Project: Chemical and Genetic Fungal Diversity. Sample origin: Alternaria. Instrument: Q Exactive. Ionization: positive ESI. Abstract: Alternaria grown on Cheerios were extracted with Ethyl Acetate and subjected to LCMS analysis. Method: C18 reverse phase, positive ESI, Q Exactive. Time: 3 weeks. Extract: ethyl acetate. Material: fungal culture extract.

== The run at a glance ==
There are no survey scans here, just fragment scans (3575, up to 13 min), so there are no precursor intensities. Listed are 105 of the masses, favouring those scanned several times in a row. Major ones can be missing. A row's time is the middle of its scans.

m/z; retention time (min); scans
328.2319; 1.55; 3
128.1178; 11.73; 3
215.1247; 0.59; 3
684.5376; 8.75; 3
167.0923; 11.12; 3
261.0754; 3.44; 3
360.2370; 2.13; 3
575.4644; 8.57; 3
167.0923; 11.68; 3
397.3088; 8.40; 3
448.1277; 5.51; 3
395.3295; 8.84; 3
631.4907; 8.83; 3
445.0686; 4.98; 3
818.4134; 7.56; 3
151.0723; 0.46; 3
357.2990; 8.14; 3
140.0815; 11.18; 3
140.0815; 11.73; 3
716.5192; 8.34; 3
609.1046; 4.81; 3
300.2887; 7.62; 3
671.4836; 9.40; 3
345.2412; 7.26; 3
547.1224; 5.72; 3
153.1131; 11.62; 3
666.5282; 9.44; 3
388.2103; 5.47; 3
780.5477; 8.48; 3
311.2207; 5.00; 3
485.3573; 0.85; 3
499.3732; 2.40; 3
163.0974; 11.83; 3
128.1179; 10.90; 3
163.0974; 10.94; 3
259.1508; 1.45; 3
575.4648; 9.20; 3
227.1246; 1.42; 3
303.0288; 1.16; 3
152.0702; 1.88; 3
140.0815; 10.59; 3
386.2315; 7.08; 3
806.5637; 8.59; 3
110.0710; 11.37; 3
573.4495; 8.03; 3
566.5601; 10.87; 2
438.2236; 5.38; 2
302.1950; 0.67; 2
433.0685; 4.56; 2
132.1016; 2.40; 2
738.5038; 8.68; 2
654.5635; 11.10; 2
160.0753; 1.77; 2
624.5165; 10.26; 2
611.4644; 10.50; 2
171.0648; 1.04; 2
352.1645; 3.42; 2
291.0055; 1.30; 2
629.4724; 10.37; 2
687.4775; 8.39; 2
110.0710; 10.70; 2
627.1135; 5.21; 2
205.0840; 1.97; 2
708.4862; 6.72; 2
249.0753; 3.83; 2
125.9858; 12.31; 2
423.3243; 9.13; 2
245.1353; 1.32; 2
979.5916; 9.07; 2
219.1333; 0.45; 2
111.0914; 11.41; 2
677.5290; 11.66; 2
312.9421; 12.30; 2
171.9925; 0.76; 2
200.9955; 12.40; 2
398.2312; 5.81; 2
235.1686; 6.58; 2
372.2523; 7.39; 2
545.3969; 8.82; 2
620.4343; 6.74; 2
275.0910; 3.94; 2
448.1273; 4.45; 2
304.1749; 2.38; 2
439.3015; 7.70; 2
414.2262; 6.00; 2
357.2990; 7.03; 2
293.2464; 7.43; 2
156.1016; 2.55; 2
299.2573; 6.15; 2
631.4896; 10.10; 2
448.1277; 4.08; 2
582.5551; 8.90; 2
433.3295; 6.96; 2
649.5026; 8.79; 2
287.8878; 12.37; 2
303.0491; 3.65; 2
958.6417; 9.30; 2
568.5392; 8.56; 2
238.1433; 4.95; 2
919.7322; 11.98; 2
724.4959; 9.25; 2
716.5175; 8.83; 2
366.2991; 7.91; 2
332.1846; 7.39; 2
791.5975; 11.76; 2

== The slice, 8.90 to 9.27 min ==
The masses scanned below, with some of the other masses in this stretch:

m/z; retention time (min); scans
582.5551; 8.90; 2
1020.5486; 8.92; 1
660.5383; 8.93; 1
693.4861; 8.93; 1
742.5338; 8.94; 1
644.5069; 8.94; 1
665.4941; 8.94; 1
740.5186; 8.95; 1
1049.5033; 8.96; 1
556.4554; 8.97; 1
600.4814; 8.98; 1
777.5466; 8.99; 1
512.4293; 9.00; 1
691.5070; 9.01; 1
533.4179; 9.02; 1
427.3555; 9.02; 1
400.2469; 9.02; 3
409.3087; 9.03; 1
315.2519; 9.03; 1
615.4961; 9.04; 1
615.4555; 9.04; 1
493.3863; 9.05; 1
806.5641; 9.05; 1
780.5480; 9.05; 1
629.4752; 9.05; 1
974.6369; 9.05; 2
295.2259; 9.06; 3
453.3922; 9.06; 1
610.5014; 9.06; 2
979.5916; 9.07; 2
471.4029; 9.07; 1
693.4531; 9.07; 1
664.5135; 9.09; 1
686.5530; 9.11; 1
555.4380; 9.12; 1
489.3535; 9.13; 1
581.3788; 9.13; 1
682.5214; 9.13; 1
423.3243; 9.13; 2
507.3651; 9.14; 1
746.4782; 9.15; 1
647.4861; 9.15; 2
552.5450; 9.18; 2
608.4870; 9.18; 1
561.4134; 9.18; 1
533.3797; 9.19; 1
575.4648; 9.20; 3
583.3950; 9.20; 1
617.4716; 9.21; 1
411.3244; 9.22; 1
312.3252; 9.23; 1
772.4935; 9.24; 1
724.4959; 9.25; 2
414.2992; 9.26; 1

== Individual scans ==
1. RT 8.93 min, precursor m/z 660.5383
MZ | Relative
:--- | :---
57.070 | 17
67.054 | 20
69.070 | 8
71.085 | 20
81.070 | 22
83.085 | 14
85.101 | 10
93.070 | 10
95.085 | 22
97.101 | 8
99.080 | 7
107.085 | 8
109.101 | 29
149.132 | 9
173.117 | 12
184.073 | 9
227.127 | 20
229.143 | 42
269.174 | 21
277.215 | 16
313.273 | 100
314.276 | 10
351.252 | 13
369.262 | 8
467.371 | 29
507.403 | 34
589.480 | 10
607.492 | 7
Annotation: Best ion formula, uncertain: C37H74NO8+.
Peak assignments: 57.070 C4H9+; 67.054 C5H7+; 69.070 C5H9+; 71.085 C5H11+; 81.070 C6H9+; 83.085 C6H11+; 85.101 C6H13+; 93.070 C7H9+; 95.085 C7H11+; 97.101 C7H13+; 99.080 C6H11O+; 107.085 C8H11+; 109.101 C8H13+; 149.132 C11H17+; 173.117 C9H17O3+; 227.127 C12H19O4+; 229.143 C12H21O4+; 269.174 C15H25O4+; 277.215 C18H29O2+; 313.273 C19H37O3+; 351.252 C21H35O4+; 589.480 C37H65O5+; 607.492 C37H67O6+ (loss of 2 H2O + NH3)

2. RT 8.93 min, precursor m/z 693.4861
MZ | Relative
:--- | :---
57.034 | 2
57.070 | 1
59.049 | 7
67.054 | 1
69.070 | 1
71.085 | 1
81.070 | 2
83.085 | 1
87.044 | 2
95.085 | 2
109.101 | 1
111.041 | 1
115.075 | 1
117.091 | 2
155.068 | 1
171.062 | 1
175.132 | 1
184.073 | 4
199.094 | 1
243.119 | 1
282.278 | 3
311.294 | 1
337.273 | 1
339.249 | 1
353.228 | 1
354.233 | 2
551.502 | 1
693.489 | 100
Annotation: Fragments with one fitting formula: 117.091 C6H13O2+, 115.075 C6H11O2+, 109.101 C8H13+, 95.085 C7H11+, 87.044 C4H7O2+, 83.085 C6H11+, 81.070 C6H9+, 71.085 C5H11+, 69.070 C5H9+, 67.054 C5H7+, 59.049 C3H7O+, 57.070 C4H9+, 57.034 C3H5O+. Formula: undetermined. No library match.

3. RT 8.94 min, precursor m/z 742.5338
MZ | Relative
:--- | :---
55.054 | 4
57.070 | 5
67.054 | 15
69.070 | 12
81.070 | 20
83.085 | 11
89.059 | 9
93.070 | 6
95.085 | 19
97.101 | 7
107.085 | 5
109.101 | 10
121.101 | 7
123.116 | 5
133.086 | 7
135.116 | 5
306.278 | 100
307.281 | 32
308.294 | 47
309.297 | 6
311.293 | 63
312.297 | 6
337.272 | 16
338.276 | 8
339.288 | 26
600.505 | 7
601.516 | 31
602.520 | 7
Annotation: Lipid: PE 36:3 (C41H76NO8P, [M+H]+).
Peak assignments: 55.054 C4H7+; 57.070 C4H9+; 67.054 C5H7+; 69.070 C5H9+; 81.070 C6H9+; 83.085 C6H11+; 93.070 C7H9+; 95.085 C7H11+; 97.101 C7H13+; 107.085 C8H11+; 109.101 C8H13+; 123.116 C9H15+; 135.116 C10H15+; 306.278 C20H36NO+; 308.294 C20H38NO+; 311.293 C20H39O2+; 337.272 C21H37O3+; 339.288 C21H39O3+; 601.516 C39H69O4+

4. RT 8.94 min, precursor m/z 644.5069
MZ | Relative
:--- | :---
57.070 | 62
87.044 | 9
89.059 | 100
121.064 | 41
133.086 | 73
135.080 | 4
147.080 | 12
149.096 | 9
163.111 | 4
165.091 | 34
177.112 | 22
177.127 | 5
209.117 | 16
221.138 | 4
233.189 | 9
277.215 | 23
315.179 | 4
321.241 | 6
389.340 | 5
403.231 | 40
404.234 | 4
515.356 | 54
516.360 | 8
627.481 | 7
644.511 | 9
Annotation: Ion C36H70NO8+, likely [M+NH4]+ of C36H66O8; structure open. Estimated probability 0.96.
Peak assignments: 57.070 C4H9+; 87.044 C4H7O2+; 121.064 C8H9O+; 135.080 C9H11O+; 147.080 C10H11O+; 149.096 C10H13O+; 163.111 C11H15O+; 165.091 C10H13O2+; 177.127 C12H17O+; 209.117 C12H17O3+; 233.189 C16H25O+; 277.215 C18H29O2+; 315.179 C16H27O6+; 321.241 C20H33O3+; 403.231 C20H35O8+; 515.356 C28H51O8+; 627.481 C36H67O8+ (loss of NH3); 644.511 C36H70NO8+ precursor
Structure candidates for C36H66O8 [M+NH4]+, most likely first: 0.08 CC(C)(C)CC(C)(C)c1ccc(OCCOCCOCCOCCOCCOCCOCCO)c(C(C)(C)CC(C)(C)C)c1 (in silico); 0.04 CCCCCCCCOCCOCCOCCOCCOCCOCCOCCOc1ccc(CCCCCCCC)cc1; 0.03 CCCCCCCCOCCOCCOCCOCCOCCOCCOCCOc1ccc(C(C)(C)CC(C)(C)C)cc1 (in silico); 0.85 none of these

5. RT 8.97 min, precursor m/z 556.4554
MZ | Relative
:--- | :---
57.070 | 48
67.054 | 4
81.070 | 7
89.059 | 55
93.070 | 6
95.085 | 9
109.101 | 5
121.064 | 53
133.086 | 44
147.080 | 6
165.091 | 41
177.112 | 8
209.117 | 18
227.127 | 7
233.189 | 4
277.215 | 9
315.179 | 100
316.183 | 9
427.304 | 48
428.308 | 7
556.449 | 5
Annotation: Ion C32H62NO6+, likely [M+NH4]+ of C32H58O6; structure open. Estimated probability 1.00. Class: Benzene and substituted derivatives.
Peak assignments: 57.070 C4H9+; 67.054 C5H7+; 81.070 C6H9+; 93.070 C7H9+; 95.085 C7H11+; 109.101 C8H13+; 121.064 C8H9O+; 147.080 C10H11O+; 165.091 C10H13O2+; 209.117 C12H17O3+; 227.127 C12H19O4+; 233.189 C16H25O+; 277.215 C18H29O2+; 315.179 C16H27O6+; 427.304 C24H43O6+; 556.449 C32H62NO6+ precursor
Structure candidates for C32H58O6 [M+NH4]+, most likely first: 0.08 CCCCCCCCOCCOCCOCCOCCOCCOc1ccc(C(C)(C)CC(C)(C)C)cc1 (in silico); 0.03 CCCCC(CC)COCCOCCOCCOCCOCCOc1ccc(C(C)(C)CC(C)(C)C)cc1 (in silico); 0.89 none of these

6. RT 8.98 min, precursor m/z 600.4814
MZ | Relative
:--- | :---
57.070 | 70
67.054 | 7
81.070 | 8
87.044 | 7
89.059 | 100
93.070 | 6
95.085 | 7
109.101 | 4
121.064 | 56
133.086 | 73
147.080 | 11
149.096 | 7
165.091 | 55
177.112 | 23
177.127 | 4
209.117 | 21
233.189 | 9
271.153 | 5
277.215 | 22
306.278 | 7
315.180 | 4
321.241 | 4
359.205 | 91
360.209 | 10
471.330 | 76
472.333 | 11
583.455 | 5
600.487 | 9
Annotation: Composition C34H66NO7+; not identified further. Estimated probability 0.99. Class: Benzene and substituted derivatives.
Peak assignments: 57.070 C4H9+; 67.054 C5H7+; 81.070 C6H9+; 87.044 C4H7O2+; 93.070 C7H9+; 95.085 C7H11+; 109.101 C8H13+; 121.064 C8H9O+; 147.080 C10H11O+; 149.096 C10H13O+; 165.091 C10H13O2+; 177.127 C12H17O+; 209.117 C12H17O3+; 233.189 C16H25O+; 271.153 C14H23O5+; 277.215 C18H29O2+; 306.278 C20H36NO+; 315.180 C16H27O6+; 321.241 C20H33O3+; 359.205 C18H31O7+; 471.330 C26H47O7+; 583.455 C34H63O7+ (loss of NH3); 600.487 C34H66NO7+ precursor

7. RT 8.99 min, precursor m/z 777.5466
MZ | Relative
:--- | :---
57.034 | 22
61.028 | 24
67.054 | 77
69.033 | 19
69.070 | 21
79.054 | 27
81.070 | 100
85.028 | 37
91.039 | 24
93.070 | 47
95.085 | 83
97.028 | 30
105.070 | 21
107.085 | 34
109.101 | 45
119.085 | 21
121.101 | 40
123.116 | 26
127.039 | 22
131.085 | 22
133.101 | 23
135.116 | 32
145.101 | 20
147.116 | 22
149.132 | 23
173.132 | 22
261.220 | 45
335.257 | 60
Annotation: Fragments with one fitting formula: 173.132 C13H17+, 149.132 C11H17+, 147.116 C11H15+, 145.101 C11H13+, 135.116 C10H15+, 133.101 C10H13+, 131.085 C10H11+, 127.039 C6H7O3+, 123.116 C9H15+, 119.085 C9H11+, 109.101 C8H13+, 107.085 C8H11+, 105.070 C8H9+, 97.028 C5H5O2+, 95.085 C7H11+, 93.070 C7H9+, 91.039 C3H7O3+, 85.028 C4H5O2+, 81.070 C6H9+, 79.054 C6H7+, 69.070 C5H9+, 69.033 C4H5O+, 67.054 C5H7+, 61.028 C2H5O2+, 57.034 C3H5O+. Formula: undetermined. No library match.

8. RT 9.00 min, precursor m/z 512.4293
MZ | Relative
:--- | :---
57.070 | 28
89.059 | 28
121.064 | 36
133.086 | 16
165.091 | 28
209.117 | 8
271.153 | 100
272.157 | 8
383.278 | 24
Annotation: Ion C30H58NO5+, likely [M+NH4]+ of C30H54O5; structure open. Estimated probability 0.95. Class: Benzene and substituted derivatives.
Peak assignments: 57.070 C4H9+; 121.064 C8H9O+; 165.091 C10H13O2+; 209.117 C12H17O3+; 271.153 C14H23O5+; 383.278 C22H39O5+
Structure candidates for C30H54O5 [M+NH4]+, most likely first: 0.13 CCCCCCCCOCCOCCOCCOCCOc1ccc(C(C)(C)CC(C)(C)C)cc1 (in silico); 0.87 none of these

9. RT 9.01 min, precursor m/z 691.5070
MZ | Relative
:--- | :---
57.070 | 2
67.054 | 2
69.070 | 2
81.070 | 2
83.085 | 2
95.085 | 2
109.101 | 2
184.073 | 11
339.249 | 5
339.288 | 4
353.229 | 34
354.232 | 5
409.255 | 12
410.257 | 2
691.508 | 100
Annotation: Fragments with one fitting formula: 109.101 C8H13+, 95.085 C7H11+, 83.085 C6H11+, 81.070 C6H9+, 69.070 C5H9+. Formula: undetermined. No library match.

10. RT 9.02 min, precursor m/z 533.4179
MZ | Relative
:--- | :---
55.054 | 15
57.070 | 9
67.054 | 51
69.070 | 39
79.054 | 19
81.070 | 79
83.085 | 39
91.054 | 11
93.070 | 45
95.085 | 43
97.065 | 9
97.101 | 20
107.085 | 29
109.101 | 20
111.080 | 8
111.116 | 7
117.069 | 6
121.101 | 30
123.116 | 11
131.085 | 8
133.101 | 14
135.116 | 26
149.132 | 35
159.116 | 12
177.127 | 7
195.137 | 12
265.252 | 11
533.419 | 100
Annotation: Composition C33H57O5+; not identified further. Estimated probability 0.95. Class: Glycerolipids.
Peak assignments: 55.054 C4H7+; 57.070 C4H9+; 67.054 C5H7+; 69.070 C5H9+; 79.054 C6H7+; 81.070 C6H9+; 83.085 C6H11+; 91.054 C7H7+; 93.070 C7H9+; 95.085 C7H11+; 97.065 C6H9O+; 97.101 C7H13+; 107.085 C8H11+; 109.101 C8H13+; 111.080 C7H11O+; 111.116 C8H15+; 117.069 C9H9+; 123.116 C9H15+; 131.085 C10H11+; 133.101 C10H13+; 135.116 C10H15+; 149.132 C11H17+; 159.116 C12H15+; 177.127 C12H17O+; 195.137 C12H19O2+; 265.252 C18H33O+; 533.419 C33H57O5+ precursor

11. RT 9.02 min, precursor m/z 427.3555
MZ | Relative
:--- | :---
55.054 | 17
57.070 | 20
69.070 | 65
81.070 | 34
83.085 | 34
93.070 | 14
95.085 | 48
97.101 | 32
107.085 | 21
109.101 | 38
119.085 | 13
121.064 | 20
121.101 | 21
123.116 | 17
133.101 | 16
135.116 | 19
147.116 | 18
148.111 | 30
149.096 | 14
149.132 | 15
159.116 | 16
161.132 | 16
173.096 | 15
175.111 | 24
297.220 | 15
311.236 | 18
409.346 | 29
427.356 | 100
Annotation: Ion C29H47O2+, likely [M+H]+ of C29H46O2; structure open. Estimated probability 0.93. Class: Steroids and steroid derivatives.
Peak assignments: 55.054 C4H7+; 57.070 C4H9+; 69.070 C5H9+; 81.070 C6H9+; 83.085 C6H11+; 93.070 C7H9+; 95.085 C7H11+; 97.101 C7H13+; 107.085 C8H11+; 109.101 C8H13+; 119.085 C9H11+; 121.064 C8H9O+; 123.116 C9H15+; 133.101 C10H13+; 135.116 C10H15+; 147.116 C11H15+; 149.096 C10H13O+; 149.132 C11H17+; 159.116 C12H15+; 161.132 C12H17+; 173.096 C12H13O+; 175.111 C12H15O+; 297.220 C21H29O+; 311.236 C22H31O+; 409.346 C29H45O+ (loss of H2O); 427.356 C29H47O2+ precursor

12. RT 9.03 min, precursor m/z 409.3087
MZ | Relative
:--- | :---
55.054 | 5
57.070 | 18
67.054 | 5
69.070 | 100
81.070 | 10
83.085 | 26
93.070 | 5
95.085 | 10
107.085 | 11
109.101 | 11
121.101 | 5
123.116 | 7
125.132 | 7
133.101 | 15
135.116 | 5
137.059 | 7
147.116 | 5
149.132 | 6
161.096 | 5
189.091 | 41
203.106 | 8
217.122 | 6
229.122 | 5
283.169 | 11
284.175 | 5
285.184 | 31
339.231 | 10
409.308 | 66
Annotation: Ion C28H41O2+, likely [M+H]+ of C28H40O2; structure open. Estimated probability 0.82. Class: Steroids and steroid derivatives.
Peak assignments: 55.054 C4H7+; 57.070 C4H9+; 67.054 C5H7+; 69.070 C5H9+; 81.070 C6H9+; 83.085 C6H11+; 93.070 C7H9+; 95.085 C7H11+; 107.085 C8H11+; 109.101 C8H13+; 123.116 C9H15+; 125.132 C9H17+; 133.101 C10H13+; 135.116 C10H15+; 137.059 C8H9O2+; 147.116 C11H15+; 149.132 C11H17+; 161.096 C11H13O+; 189.091 C12H13O2+; 203.106 C13H15O2+; 217.122 C14H17O2+; 229.122 C15H17O2+; 283.169 C19H23O2+; 285.184 C19H25O2+; 339.231 C23H31O2+ (loss of C5H10); 409.308 C28H41O2+ precursor
Structure candidates for C28H40O2 [M+H]+, most likely first: 0.14 ganodesterone, CC(C)C(C)C=CC(C)C1CCC2C3=CC(=O)C4=CC(=O)CCC4(C)C3CCC21C; 0.10 CC(C)C(C)C=CC(C)C1CCC2C3=C(CCC21C)C1(C)CCC(=O)CC1=CC3=O (in silico); 0.76 none of these

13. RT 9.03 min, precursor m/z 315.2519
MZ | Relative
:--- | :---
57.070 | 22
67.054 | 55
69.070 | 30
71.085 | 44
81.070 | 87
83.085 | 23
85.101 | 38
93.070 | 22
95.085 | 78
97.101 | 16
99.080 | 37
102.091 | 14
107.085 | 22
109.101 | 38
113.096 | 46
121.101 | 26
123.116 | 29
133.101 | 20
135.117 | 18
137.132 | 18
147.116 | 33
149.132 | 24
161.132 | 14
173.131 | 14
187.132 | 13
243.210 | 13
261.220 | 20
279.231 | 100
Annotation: Ion C18H35O4+, likely [M+H]+ of C18H34O4; structure open. Estimated probability 0.93. Class: Fatty Acyls.
Peak assignments: 57.070 C4H9+; 67.054 C5H7+; 69.070 C5H9+; 71.085 C5H11+; 81.070 C6H9+; 83.085 C6H11+; 85.101 C6H13+; 93.070 C7H9+; 95.085 C7H11+; 97.101 C7H13+; 99.080 C6H11O+; 107.085 C8H11+; 109.101 C8H13+; 113.096 C7H13O+; 123.116 C9H15+; 133.101 C10H13+; 135.117 C10H15+; 137.132 C10H17+; 147.116 C11H15+; 149.132 C11H17+; 161.132 C12H17+; 173.131 C13H17+; 187.132 C10H19O3+; 243.210 C18H27+; 261.220 C18H29O+ (loss of 3 H2O); 279.231 C18H31O2+ (loss of 2 H2O)

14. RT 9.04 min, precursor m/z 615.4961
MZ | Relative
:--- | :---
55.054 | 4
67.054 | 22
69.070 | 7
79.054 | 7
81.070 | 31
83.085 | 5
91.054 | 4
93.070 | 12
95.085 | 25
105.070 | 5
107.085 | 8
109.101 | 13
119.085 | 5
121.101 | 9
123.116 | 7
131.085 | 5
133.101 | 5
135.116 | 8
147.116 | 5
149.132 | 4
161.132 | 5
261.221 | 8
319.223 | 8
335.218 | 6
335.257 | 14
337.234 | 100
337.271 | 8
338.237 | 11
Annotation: Composition C39H67O5+; not identified further. Estimated probability 0.93. Class: Glycerolipids.
Peak assignments: 55.054 C4H7+; 67.054 C5H7+; 69.070 C5H9+; 79.054 C6H7+; 81.070 C6H9+; 83.085 C6H11+; 91.054 C7H7+; 93.070 C7H9+; 95.085 C7H11+; 105.070 C8H9+; 107.085 C8H11+; 109.101 C8H13+; 119.085 C9H11+; 123.116 C9H15+; 131.085 C10H11+; 133.101 C10H13+; 135.116 C10H15+; 147.116 C11H15+; 149.132 C11H17+; 161.132 C12H17+; 261.221 C18H29O+; 335.257 C21H35O3+

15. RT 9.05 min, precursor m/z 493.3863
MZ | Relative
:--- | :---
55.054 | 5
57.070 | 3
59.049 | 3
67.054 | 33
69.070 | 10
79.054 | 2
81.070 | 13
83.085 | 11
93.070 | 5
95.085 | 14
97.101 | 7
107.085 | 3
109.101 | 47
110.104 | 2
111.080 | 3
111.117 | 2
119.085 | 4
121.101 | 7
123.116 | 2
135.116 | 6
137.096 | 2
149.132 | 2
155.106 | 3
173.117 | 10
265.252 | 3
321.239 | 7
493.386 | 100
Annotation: Composition C30H53O5+; not identified further. Estimated probability 0.92.
Peak assignments: 55.054 C4H7+; 57.070 C4H9+; 59.049 C3H7O+; 67.054 C5H7+; 69.070 C5H9+; 79.054 C6H7+; 81.070 C6H9+; 83.085 C6H11+; 93.070 C7H9+; 95.085 C7H11+; 97.101 C7H13+; 107.085 C8H11+; 109.101 C8H13+; 111.080 C7H11O+; 111.117 C8H15+; 119.085 C9H11+; 123.116 C9H15+; 135.116 C10H15+; 137.096 C9H13O+; 149.132 C11H17+; 155.106 C9H15O2+; 173.117 C9H17O3+; 265.252 C18H33O+; 493.386 C30H53O5+ precursor

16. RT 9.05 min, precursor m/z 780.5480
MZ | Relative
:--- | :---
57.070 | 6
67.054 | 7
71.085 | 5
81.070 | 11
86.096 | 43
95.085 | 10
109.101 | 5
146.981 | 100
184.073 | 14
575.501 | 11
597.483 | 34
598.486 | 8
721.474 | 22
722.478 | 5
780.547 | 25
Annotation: Ion C42H80NNaO8P+, likely [M+Na]+ of C42H80NO8P; structure open. Estimated probability 0.89. Class: Glycerophospholipids.
Peak assignments: 57.070 C4H9+; 67.054 C5H7+; 71.085 C5H11+; 81.070 C6H9+; 86.096 C5H12N+; 95.085 C7H11+; 109.101 C8H13+; 146.981 C2H5NaO4P+; 721.474 C39H71NaO8P+ (loss of C3H9N); 780.547 C42H80NNaO8P+ precursor

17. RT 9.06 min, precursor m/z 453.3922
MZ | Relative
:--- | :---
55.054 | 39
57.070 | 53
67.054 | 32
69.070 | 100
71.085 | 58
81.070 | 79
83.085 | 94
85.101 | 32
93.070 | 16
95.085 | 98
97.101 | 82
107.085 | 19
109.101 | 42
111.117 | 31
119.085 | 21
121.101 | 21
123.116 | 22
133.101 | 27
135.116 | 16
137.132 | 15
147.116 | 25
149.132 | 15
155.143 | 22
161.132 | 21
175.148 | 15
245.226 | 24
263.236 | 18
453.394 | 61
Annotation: A weak lead: FA 27:2;O2 methyl ester, C28H52O4, [M+H]+. Estimated probability 0.57.
Peak assignments: 55.054 C4H7+; 57.070 C4H9+; 67.054 C5H7+; 69.070 C5H9+; 71.085 C5H11+; 81.070 C6H9+; 83.085 C6H11+; 85.101 C6H13+; 93.070 C7H9+; 95.085 C7H11+; 97.101 C7H13+; 107.085 C8H11+; 109.101 C8H13+; 111.117 C8H15+; 119.085 C9H11+; 123.116 C9H15+; 133.101 C10H13+; 135.116 C10H15+; 137.132 C10H17+; 147.116 C11H15+; 149.132 C11H17+; 155.143 C10H19O+; 161.132 C12H17+; 175.148 C13H19+; 245.226 C18H29+; 263.236 C18H31O+; 453.394 C28H53O4+ precursor

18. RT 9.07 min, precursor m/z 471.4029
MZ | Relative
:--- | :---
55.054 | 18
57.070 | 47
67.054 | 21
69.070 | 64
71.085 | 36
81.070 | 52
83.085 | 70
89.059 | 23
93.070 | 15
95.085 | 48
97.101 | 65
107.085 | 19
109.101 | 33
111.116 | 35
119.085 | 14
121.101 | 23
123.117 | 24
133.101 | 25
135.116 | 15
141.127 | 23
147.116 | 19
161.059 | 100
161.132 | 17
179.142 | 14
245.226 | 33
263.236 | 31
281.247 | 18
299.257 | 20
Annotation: Best ion formula, uncertain: C28H55O5+. Estimated probability 0.70.
Peak assignments: 55.054 C4H7+; 57.070 C4H9+; 67.054 C5H7+; 69.070 C5H9+; 71.085 C5H11+; 81.070 C6H9+; 83.085 C6H11+; 93.070 C7H9+; 95.085 C7H11+; 97.101 C7H13+; 107.085 C8H11+; 109.101 C8H13+; 111.116 C8H15+; 119.085 C9H11+; 123.117 C9H15+; 133.101 C10H13+; 135.116 C10H15+; 141.127 C9H17O+; 147.116 C11H15+; 161.132 C12H17+; 179.142 C12H19O+; 245.226 C18H29+; 281.247 C18H33O2+; 299.257 C18H35O3+

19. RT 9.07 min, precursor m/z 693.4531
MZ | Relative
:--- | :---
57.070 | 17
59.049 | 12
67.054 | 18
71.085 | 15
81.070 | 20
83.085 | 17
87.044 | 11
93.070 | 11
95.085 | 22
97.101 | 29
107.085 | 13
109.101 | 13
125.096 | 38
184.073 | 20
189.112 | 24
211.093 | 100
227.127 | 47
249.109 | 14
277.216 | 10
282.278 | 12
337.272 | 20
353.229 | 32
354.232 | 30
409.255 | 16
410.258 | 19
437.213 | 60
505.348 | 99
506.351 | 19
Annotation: Best ion formula, uncertain: C37H66NaO10+.
Peak assignments: 57.070 C4H9+; 59.049 C3H7O+; 67.054 C5H7+; 71.085 C5H11+; 81.070 C6H9+; 83.085 C6H11+; 87.044 C4H7O2+; 93.070 C7H9+; 95.085 C7H11+; 97.101 C7H13+; 107.085 C8H11+; 109.101 C8H13+; 125.096 C8H13O+; 189.112 C9H17O4+; 211.093 C9H16NaO4+; 227.127 C12H19O4+; 249.109 C12H18NaO4+; 277.216 C18H29O2+; 337.272 C21H37O3+; 353.229 C18H34NaO5+; 409.255 C21H38NaO6+; 437.213 C21H34NaO8+; 505.348 C28H50NaO6+

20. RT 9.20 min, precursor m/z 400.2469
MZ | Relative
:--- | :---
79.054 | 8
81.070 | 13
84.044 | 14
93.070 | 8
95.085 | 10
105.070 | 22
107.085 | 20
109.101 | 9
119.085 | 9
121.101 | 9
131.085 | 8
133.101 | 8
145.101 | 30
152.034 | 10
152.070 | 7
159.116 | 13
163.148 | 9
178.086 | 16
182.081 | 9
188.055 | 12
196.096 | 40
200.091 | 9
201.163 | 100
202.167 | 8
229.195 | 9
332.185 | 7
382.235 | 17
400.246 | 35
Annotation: [M+H]+, C24H33NO4, CC=CC=CC1C=CC2CC(C)CCC2C1(C)C(O)=C1C(=O)C(C(C)O)N=C1O, Altersetin [level 2] The isomer CC=CC=CC1C=CC2CC(C)CCC2C1(C)C(=O)c1c(O)[nH]c(C(C)O)c1O fits about as well. Compound class: Organoheterocyclic compounds / Pyrrolines.
Peak assignments: 79.054 C6H7+; 81.070 C6H9+; 84.044 C4H6NO+; 93.070 C7H9+; 95.085 C7H11+; 105.070 C8H9+; 107.085 C8H11+; 109.101 C8H13+; 119.085 C9H11+; 131.085 C10H11+; 133.101 C10H13+; 145.101 C11H13+; 152.034 C7H6NO3+; 152.070 C8H10NO2+; 159.116 C12H15+; 163.148 C12H19+; 178.086 C10H12NO2+; 182.081 C9H12NO3+; 196.096 C10H14NO3+; 201.163 C15H21+; 332.185 C19H26NO4+ (loss of C5H8); 400.246 C24H34NO4+ precursor

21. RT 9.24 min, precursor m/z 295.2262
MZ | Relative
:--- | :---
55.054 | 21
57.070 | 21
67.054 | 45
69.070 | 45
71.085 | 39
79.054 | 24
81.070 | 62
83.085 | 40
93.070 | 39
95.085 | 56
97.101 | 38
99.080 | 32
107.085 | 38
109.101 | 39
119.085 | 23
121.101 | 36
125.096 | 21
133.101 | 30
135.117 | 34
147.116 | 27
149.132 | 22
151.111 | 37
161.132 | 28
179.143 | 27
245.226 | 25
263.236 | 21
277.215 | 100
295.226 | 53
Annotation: Composition C18H31O3+; not identified further. Estimated probability 1.00.
Peak assignments: 55.054 C4H7+; 57.070 C4H9+; 67.054 C5H7+; 69.070 C5H9+; 71.085 C5H11+; 79.054 C6H7+; 81.070 C6H9+; 83.085 C6H11+; 93.070 C7H9+; 95.085 C7H11+; 97.101 C7H13+; 99.080 C6H11O+; 107.085 C8H11+; 109.101 C8H13+; 119.085 C9H11+; 125.096 C8H13O+; 133.101 C10H13+; 135.117 C10H15+; 147.116 C11H15+; 149.132 C11H17+; 151.111 C10H15O+; 161.132 C12H17+; 179.143 C12H19O+; 277.215 C18H29O2+ (loss of H2O); 295.226 C18H31O3+ precursor

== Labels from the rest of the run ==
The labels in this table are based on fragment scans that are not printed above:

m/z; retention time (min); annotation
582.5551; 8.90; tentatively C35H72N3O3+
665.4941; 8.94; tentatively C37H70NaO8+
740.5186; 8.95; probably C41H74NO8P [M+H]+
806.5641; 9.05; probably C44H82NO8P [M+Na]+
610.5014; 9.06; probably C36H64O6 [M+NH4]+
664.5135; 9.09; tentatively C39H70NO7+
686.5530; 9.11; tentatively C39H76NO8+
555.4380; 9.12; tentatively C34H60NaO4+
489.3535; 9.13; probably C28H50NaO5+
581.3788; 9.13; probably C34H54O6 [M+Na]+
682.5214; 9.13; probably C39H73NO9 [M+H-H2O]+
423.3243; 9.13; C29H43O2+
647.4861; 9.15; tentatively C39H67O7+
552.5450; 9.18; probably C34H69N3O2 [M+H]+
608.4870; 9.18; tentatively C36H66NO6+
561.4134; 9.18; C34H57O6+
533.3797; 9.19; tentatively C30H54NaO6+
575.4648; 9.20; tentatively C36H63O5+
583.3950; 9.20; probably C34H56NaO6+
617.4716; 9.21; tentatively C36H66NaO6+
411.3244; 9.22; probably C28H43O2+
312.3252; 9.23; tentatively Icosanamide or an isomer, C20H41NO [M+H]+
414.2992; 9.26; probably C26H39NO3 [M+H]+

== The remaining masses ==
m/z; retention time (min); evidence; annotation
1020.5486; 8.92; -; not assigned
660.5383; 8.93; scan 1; tentatively C37H74NO8+
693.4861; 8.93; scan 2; not assigned
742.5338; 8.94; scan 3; PE 36:3, C41H76NO8P [M+H]+
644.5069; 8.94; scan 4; probably C36H66O8 [M+NH4]+
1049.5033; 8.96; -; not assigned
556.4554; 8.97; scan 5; probably C32H58O6 [M+NH4]+
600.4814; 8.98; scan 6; C34H66NO7+
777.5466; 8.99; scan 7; not assigned
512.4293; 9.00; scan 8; probably C30H54O5 [M+NH4]+
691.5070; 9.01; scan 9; not assigned
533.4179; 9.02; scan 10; C33H57O5+
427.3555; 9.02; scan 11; probably C29H46O2 [M+H]+
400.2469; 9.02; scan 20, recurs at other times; putatively Altersetin or an isomer, C24H33NO4 [M+H]+ (perhaps background, or a peak's tail)
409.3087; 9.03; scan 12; probably C28H40O2 [M+H]+
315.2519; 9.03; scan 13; probably C18H34O4 [M+H]+
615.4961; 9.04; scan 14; C39H67O5+
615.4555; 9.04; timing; probably [M+Na]+ of the molecule that gives 610.5014 (C36H64O6)
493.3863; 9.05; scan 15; C30H53O5+
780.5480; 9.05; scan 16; probably C42H80NO8P [M+Na]+
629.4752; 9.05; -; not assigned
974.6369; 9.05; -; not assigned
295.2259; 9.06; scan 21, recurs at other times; C18H31O3+ (perhaps background, or a peak's tail)
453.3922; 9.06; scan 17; tentatively FA 27:2;O2 methyl ester, C28H52O4 [M+H]+
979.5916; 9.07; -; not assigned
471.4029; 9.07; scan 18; tentatively C28H55O5+
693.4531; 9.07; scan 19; tentatively C37H66NaO10+
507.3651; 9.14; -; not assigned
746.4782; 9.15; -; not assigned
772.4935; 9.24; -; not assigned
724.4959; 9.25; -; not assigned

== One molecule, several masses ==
- At 9.06 min, 2 masses probably come from one molecule, C36H64O6: 610.5014 [M+NH4]+ and 615.4555 [M+Na]+.